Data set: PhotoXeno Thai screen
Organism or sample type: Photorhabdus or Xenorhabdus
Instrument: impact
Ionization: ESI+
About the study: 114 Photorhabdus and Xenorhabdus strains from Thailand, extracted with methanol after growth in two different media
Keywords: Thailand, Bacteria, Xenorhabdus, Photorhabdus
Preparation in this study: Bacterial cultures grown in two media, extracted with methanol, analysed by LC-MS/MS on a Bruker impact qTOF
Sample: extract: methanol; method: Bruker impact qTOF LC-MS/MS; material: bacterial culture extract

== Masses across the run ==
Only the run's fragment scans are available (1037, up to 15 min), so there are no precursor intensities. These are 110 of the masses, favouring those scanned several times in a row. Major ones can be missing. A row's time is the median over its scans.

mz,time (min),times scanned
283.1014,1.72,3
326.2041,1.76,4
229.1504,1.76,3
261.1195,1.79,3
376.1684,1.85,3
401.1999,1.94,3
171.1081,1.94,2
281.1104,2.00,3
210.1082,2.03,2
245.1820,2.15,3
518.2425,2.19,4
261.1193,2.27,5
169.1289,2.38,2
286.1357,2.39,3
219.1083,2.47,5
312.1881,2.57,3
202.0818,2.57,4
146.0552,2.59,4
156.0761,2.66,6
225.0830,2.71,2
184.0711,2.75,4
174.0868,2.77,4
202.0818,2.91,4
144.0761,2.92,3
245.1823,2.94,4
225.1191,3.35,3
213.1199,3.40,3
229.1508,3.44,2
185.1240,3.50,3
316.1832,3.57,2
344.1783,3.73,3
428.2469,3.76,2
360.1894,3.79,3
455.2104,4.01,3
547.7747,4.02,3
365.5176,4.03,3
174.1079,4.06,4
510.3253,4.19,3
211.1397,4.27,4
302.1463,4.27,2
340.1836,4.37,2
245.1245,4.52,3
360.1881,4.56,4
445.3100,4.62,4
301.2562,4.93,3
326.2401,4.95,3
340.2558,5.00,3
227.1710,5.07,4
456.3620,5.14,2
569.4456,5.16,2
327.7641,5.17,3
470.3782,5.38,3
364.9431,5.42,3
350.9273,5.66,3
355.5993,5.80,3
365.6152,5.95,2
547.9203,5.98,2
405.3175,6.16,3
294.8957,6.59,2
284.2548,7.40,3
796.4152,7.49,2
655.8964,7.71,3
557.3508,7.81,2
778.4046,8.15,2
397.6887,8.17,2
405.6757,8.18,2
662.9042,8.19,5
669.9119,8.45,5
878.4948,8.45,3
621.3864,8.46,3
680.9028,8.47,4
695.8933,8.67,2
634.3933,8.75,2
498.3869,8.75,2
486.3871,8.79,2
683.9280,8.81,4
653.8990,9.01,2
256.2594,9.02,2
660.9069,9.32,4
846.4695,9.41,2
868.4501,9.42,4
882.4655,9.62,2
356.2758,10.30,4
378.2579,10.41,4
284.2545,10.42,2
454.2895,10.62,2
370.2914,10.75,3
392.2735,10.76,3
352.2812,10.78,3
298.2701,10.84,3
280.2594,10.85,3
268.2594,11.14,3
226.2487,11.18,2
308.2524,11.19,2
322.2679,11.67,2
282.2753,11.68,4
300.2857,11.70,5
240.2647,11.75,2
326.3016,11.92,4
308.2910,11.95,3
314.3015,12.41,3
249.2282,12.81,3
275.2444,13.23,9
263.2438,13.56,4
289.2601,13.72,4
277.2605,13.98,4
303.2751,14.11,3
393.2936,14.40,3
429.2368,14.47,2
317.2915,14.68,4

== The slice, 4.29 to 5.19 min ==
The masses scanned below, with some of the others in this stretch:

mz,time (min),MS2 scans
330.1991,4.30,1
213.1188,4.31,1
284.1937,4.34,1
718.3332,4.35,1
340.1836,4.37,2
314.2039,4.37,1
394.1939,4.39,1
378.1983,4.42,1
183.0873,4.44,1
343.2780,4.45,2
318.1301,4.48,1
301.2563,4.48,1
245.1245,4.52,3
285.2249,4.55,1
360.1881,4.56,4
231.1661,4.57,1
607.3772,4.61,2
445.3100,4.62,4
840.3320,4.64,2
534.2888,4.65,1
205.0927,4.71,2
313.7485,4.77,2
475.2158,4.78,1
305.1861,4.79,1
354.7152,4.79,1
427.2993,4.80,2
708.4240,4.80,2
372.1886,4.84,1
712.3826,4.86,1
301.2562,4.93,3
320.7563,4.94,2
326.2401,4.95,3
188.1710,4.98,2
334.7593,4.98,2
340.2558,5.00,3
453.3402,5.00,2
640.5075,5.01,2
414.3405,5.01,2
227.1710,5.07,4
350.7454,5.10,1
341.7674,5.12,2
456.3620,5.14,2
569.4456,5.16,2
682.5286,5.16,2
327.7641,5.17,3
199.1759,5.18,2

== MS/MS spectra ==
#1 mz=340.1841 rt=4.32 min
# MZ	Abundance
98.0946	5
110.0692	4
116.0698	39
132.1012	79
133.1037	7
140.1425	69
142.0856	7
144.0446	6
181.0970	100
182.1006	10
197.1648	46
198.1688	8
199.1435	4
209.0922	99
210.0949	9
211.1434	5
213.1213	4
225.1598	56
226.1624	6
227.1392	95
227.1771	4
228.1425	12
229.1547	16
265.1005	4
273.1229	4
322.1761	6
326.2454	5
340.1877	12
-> Ion C16H26N3O5+, likely [M+H]+ of C16H25N3O5; structure open. A better scan would help confirm this.
Peak formulas, by exact mass:
- 340.1877: precursor
- 322.1761: C16H24N3O4+ (H2O lost)
- 273.1229: C15H17N2O3+
- 229.1547: C11H21N2O3+
- 227.1392: C11H19N2O3+
- 225.1598: C12H21N2O2+
- 213.1213: C10H17N2O3+
- 211.1434: C11H19N2O2+
- 209.0922: C10H13N2O3+
- 199.1435: C10H19N2O2+
- 197.1648: C11H21N2O+
- 181.0970: C9H13N2O2+
- 144.0446: C9H6NO+
- 142.0856: C7H12NO2+
- 140.1425: C9H18N+
- 132.1012: C6H14NO2+
- 116.0698: C5H10NO2+
- 110.0692: C5H8N3+
- 98.0946: C6H12N+

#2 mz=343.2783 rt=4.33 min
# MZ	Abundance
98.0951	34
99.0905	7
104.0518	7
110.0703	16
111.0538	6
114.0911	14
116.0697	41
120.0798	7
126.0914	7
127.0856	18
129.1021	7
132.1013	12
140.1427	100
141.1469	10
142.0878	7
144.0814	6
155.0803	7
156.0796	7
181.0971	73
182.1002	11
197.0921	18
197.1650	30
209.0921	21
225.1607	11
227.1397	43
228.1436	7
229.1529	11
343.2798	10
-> Low-mass fragments fit 140.1427 C9H18N+, 116.0697 C5H10NO2+, 99.0905 C5H11N2+, 98.0951 C6H12N+. No confident formula. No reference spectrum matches.

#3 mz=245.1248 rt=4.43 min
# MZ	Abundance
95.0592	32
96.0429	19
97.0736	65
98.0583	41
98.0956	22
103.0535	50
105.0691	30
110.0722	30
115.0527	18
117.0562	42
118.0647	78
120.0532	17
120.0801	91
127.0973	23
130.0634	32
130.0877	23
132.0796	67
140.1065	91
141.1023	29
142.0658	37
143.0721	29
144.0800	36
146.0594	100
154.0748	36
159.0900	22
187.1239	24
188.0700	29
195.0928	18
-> Ion C14H17N2O2+, likely [M+H]+ of C14H16N2O2; structure open. A better scan would help confirm this.
Peak formulas, by exact mass:
- 195.0928: C13H11N2+
- 188.0700: C11H10NO2+ (C3H7N lost)
- 187.1239: C12H15N2+ (C2H2O2 lost)
- 159.0900: C10H11N2+ (C4H6O2 lost)
- 146.0594: C9H8NO+ (C5H9NO lost)
- 144.0800: C10H10N+
- 142.0658: C10H8N+
- 141.1023: C7H13N2O+
- 140.1065: C8H14NO+
- 132.0796: C9H10N+
- 130.0634: C9H8N+
- 120.0801: C8H10N+
- 118.0647: C8H8N+
- 115.0527: C9H7+
- 105.0691: C8H9+
- 103.0535: C8H7+
- 98.0956: C6H12N+
- 98.0583: C5H8NO+
- 97.0736: C5H9N2+
- 96.0429: C5H6NO+
- 95.0592: C5H7N2+

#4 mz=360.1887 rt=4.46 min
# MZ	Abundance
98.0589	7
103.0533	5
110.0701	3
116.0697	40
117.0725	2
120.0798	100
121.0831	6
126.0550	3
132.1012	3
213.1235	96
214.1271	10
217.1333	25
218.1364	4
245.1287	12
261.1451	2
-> Likely Phe-Pro-Pro, NC(Cc1ccccc1)C(=O)N1CCCC1C(=O)N1CCCC1C(=O)O or a close isomer (C19H25N3O4, [M+H]+). Likely class: Polypeptides.
Peak formulas, by exact mass:
- 245.1287: C14H17N2O2+
- 217.1333: C13H17N2O+
- 213.1235: C10H17N2O3+
- 120.0798: C8H10N+
- 116.0697: C5H10NO2+
- 103.0533: C8H7+
- 98.0589: C5H8NO+

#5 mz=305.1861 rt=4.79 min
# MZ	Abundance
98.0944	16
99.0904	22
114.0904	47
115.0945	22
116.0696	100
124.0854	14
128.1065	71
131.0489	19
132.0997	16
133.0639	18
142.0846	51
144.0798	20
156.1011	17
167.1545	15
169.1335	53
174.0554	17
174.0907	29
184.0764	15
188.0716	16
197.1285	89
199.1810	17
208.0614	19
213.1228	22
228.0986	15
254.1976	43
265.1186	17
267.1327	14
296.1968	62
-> Low-mass fragments fit 167.1545 C10H19N2+, 116.0696 C5H10NO2+, 99.0904 C5H11N2+, 98.0944 C6H12N+. No confident formula. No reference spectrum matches.

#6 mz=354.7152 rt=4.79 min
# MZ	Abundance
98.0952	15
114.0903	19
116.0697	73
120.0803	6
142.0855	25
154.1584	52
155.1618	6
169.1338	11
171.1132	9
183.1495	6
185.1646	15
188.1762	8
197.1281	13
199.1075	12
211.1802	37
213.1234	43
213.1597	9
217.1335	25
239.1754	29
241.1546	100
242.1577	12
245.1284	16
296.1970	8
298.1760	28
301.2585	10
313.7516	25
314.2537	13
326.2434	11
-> Low-mass fragments fit 154.1584 C10H20N+, 116.0697 C5H10NO2+, 98.0952 C6H12N+. No confident formula. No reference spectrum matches.

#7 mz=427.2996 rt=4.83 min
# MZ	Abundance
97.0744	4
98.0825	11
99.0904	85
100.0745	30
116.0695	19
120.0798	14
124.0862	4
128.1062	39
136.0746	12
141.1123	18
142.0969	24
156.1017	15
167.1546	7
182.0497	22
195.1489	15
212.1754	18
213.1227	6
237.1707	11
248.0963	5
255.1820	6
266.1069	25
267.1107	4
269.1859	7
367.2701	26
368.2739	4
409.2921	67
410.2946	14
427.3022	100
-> Likely leupeptin, CC(=O)NC(CC(C)C)C(=O)NC(CC(C)C)C(=O)NC(C=O)CCCNC(=N)N or a close isomer (C20H38N6O4, [M+H]+). Likely class: Carboxylic acids and derivatives.
Peak formulas, by exact mass:
- 427.3022: precursor
- 409.2921: C20H37N6O3+ (H2O lost)
- 367.2701: C19H35N4O3+ (CH4N2O lost)
- 237.1707: C12H21N4O+
- 213.1227: C10H17N2O3+
- 212.1754: C11H22N3O+
- 195.1489: C11H19N2O+
- 167.1546: C10H19N2+
- 156.1017: C8H14NO2+
- 142.0969: C6H12N3O+
- 141.1123: C6H13N4+
- 136.0746: C8H10NO+
- 128.1062: C7H14NO+
- 124.0862: C6H10N3+
- 120.0798: C8H10N+
- 116.0695: C5H10NO2+
- 100.0745: C5H10NO+
- 99.0904: C5H11N2+
- 97.0744: C5H9N2+
Ranked candidates for C20H38N6O4 [M+H]+:
- leupeptin, CC(=O)NC(CC(C)C)C(=O)NC(CC(C)C)C(=O)NC(C=O)CCCNC(=N)N: 0.23
- Acetyl-leucyl-isoleucyl-argininal, CCC(C)C(NC(=O)C(CC(C)C)NC(C)=O)C(=O)NC(C=O)CCCNC(=N)N: 0.03
- something else: 0.74

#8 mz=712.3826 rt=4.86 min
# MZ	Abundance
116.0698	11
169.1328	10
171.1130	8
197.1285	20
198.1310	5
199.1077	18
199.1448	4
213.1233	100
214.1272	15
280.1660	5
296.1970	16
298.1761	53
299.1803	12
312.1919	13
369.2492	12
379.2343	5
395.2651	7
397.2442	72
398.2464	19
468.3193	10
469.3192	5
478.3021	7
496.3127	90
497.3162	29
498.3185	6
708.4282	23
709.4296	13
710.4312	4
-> Ion C32H54N7O11+, likely [M+H]+ of C32H53N7O11; structure open.
Peak formulas, by exact mass:
- 213.1233: C10H17N2O3+
- 199.1077: C9H15N2O3+
- 197.1285: C10H17N2O2+
- 171.1130: C8H15N2O2+
- 169.1328: C9H17N2O+
- 116.0698: C5H10NO2+

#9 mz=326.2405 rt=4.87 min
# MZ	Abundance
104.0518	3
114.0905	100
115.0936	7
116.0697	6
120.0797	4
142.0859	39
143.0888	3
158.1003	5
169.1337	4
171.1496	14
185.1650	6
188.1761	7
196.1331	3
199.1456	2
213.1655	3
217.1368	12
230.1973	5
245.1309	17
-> Low-mass fragments fit 116.0697 C5H10NO2+. Formula candidates: C17H32N3O3+ 0.17. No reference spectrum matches.

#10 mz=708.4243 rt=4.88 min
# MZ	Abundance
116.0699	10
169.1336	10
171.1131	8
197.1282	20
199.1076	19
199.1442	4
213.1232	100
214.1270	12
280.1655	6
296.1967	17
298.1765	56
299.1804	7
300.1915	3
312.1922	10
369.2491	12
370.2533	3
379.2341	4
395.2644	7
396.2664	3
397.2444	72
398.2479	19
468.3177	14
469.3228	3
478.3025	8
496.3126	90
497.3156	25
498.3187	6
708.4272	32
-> Likely CC(C)C(NC(=O)C(NC(=O)C1CCCN1C(=O)C(N)C(C)O)C(C)C)C(=O)NC(C(=O)N1CCCC1C(=O)N1CCCC1C(=O)O)C(C)C or a close isomer (C34H57N7O9, [M+H]+).
Peak formulas, by exact mass:
- 708.4272: precursor
- 213.1232: C10H17N2O3+
- 199.1442: C10H19N2O2+
- 199.1076: C9H15N2O3+
- 197.1282: C10H17N2O2+
- 171.1131: C8H15N2O2+
- 169.1336: C9H17N2O+
- 116.0699: C5H10NO2+

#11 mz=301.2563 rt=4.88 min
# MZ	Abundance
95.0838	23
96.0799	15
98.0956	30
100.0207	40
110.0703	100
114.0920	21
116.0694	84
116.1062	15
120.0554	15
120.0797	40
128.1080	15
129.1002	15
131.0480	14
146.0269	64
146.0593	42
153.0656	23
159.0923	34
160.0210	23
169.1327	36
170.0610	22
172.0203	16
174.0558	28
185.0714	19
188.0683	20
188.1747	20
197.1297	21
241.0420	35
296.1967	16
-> Low-mass fragments fit 116.0694 C5H10NO2+, 98.0956 C6H12N+. No confident formula. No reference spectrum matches.

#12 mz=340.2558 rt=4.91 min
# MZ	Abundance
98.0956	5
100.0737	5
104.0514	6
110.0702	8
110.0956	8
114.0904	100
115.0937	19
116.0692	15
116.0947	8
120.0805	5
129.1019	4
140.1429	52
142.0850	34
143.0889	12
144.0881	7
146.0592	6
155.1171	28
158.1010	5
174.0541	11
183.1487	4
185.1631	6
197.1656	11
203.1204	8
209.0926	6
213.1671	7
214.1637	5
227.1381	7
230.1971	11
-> Low-mass fragments fit 140.1429 C9H18N+, 116.0692 C5H10NO2+, 98.0956 C6H12N+. Formula candidates: C18H34N3O3+ 0.16. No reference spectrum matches.

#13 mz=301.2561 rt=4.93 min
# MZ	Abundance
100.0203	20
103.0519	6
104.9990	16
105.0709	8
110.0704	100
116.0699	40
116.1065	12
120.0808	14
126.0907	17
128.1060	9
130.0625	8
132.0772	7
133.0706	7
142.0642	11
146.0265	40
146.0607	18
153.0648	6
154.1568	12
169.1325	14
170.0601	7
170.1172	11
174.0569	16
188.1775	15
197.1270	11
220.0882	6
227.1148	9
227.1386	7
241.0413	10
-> Low-mass fragments fit 154.1568 C10H20N+, 116.0699 C5H10NO2+. No confident formula. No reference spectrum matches.

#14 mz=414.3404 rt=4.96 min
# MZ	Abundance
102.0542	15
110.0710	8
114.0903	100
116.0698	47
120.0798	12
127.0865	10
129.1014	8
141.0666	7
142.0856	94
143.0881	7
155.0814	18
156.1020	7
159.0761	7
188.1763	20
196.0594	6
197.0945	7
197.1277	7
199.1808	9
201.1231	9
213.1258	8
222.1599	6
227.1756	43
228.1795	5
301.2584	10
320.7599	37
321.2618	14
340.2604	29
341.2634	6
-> Low-mass fragments fit 116.0698 C5H10NO2+, 102.0542 C4H8NO2+. No confident formula. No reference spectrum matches.

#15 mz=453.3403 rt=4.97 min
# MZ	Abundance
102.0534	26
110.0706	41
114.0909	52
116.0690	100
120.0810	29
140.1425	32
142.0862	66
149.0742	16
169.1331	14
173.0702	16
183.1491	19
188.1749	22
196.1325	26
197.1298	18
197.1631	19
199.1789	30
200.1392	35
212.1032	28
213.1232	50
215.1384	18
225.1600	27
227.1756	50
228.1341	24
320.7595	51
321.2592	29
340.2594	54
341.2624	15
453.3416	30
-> Possibly a dimer of the ion at 227.1756. Low-mass fragments fit 140.1425 C9H18N+, 116.0690 C5H10NO2+, 102.0534 C4H8NO2+. No confident formula. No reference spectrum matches.

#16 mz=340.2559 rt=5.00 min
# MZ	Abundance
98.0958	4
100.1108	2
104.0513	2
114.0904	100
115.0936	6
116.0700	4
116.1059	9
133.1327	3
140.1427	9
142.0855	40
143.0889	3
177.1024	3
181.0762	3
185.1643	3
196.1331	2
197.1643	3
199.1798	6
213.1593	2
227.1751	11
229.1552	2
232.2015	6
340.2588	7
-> Low-mass fragments fit 140.1427 C9H18N+. Formula candidates: C18H34N3O3+ 0.25. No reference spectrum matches.

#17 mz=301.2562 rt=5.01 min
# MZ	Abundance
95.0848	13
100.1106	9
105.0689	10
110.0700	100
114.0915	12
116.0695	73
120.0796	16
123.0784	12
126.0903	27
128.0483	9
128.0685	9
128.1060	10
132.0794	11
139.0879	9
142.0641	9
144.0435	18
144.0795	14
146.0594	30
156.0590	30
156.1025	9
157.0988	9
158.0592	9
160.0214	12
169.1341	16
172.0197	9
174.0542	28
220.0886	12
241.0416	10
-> Low-mass fragments fit 116.0695 C5H10NO2+, 100.1106 C6H14N+. No confident formula. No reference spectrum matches.

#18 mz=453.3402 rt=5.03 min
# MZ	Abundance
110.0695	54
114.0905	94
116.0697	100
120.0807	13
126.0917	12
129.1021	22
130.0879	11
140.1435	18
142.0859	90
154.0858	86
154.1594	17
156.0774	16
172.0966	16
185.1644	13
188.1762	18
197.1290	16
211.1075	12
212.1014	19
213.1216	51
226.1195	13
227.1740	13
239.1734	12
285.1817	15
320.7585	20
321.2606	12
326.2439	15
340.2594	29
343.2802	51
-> Low-mass fragments fit 154.1594 C10H20N+, 140.1435 C9H18N+, 116.0697 C5H10NO2+. No confident formula. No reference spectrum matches.

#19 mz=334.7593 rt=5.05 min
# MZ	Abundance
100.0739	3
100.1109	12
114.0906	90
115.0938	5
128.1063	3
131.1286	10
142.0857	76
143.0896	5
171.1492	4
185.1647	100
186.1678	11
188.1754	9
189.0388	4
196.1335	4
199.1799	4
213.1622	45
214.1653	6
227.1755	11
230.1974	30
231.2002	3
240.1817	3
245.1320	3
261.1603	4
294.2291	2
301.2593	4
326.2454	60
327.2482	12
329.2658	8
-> Low-mass fragments fit 131.1286 C5H15N4+, 100.1109 C6H14N+. No confident formula. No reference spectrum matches.

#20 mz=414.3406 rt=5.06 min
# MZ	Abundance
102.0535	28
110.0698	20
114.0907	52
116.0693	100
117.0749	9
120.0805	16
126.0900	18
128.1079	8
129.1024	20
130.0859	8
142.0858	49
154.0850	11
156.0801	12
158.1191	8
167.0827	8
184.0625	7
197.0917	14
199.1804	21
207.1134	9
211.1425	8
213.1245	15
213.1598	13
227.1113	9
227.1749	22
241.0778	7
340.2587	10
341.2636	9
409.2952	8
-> Low-mass fragments fit 128.1079 C7H14NO+, 116.0693 C5H10NO2+, 102.0535 C4H8NO2+. No confident formula. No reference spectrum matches.

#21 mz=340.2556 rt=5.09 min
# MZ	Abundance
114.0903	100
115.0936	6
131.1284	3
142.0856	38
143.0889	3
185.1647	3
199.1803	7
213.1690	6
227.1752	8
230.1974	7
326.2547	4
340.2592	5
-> Formula candidates: C18H34N3O3+ 0.47. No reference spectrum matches.

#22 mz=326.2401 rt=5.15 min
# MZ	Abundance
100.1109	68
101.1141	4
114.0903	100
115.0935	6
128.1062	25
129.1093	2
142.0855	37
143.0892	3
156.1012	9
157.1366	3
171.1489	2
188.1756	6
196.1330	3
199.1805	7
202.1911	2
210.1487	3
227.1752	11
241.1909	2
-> Low-mass fragments fit 100.1109 C6H14N+. Formula candidates: C17H32N3O3+ 0.26. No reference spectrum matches.

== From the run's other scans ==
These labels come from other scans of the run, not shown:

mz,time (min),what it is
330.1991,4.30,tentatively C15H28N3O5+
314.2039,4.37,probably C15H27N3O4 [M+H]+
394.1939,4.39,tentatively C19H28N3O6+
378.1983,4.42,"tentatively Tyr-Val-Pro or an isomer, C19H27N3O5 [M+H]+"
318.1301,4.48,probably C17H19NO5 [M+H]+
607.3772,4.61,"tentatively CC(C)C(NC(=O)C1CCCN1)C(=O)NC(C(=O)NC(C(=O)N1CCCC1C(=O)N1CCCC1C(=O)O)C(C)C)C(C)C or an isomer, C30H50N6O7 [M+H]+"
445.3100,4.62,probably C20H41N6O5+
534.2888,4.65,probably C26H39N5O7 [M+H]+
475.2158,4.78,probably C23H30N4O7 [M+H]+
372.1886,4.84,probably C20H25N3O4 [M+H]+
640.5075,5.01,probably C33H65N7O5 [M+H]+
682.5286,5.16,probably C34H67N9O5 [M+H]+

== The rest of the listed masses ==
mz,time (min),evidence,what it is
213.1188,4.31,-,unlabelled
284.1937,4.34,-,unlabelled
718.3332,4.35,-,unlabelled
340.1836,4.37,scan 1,probably C16H25N3O5 [M+H]+
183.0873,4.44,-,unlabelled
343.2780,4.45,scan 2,unlabelled
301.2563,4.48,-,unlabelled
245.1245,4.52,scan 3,probably C14H16N2O2 [M+H]+
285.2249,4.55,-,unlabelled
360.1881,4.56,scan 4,"likely Phe-Pro-Pro or an isomer, C19H25N3O4 [M+H]+"
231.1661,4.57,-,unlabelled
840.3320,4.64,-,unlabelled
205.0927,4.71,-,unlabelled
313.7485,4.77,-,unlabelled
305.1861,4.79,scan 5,unlabelled
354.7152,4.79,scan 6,unlabelled
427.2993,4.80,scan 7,"likely leupeptin or an isomer, C20H38N6O4 [M+H]+"
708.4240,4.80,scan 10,"likely CC(C)C(NC(=O)C(NC(=O)C1CCCN1C(=O)C(N)C(C)O)C(C)C)C(=O)NC(C(=O)N1CCCC1C(=O)N1CCCC1C(=O)O)C(C)C or an isomer, C34H57N7O9 [M+H]+"
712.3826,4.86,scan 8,probably C32H53N7O11 [M+H]+
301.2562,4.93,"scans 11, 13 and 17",unlabelled
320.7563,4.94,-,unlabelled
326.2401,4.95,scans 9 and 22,unlabelled
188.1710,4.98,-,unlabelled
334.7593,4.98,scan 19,unlabelled
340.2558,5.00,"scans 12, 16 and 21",unlabelled
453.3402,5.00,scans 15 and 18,unlabelled
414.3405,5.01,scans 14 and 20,unlabelled
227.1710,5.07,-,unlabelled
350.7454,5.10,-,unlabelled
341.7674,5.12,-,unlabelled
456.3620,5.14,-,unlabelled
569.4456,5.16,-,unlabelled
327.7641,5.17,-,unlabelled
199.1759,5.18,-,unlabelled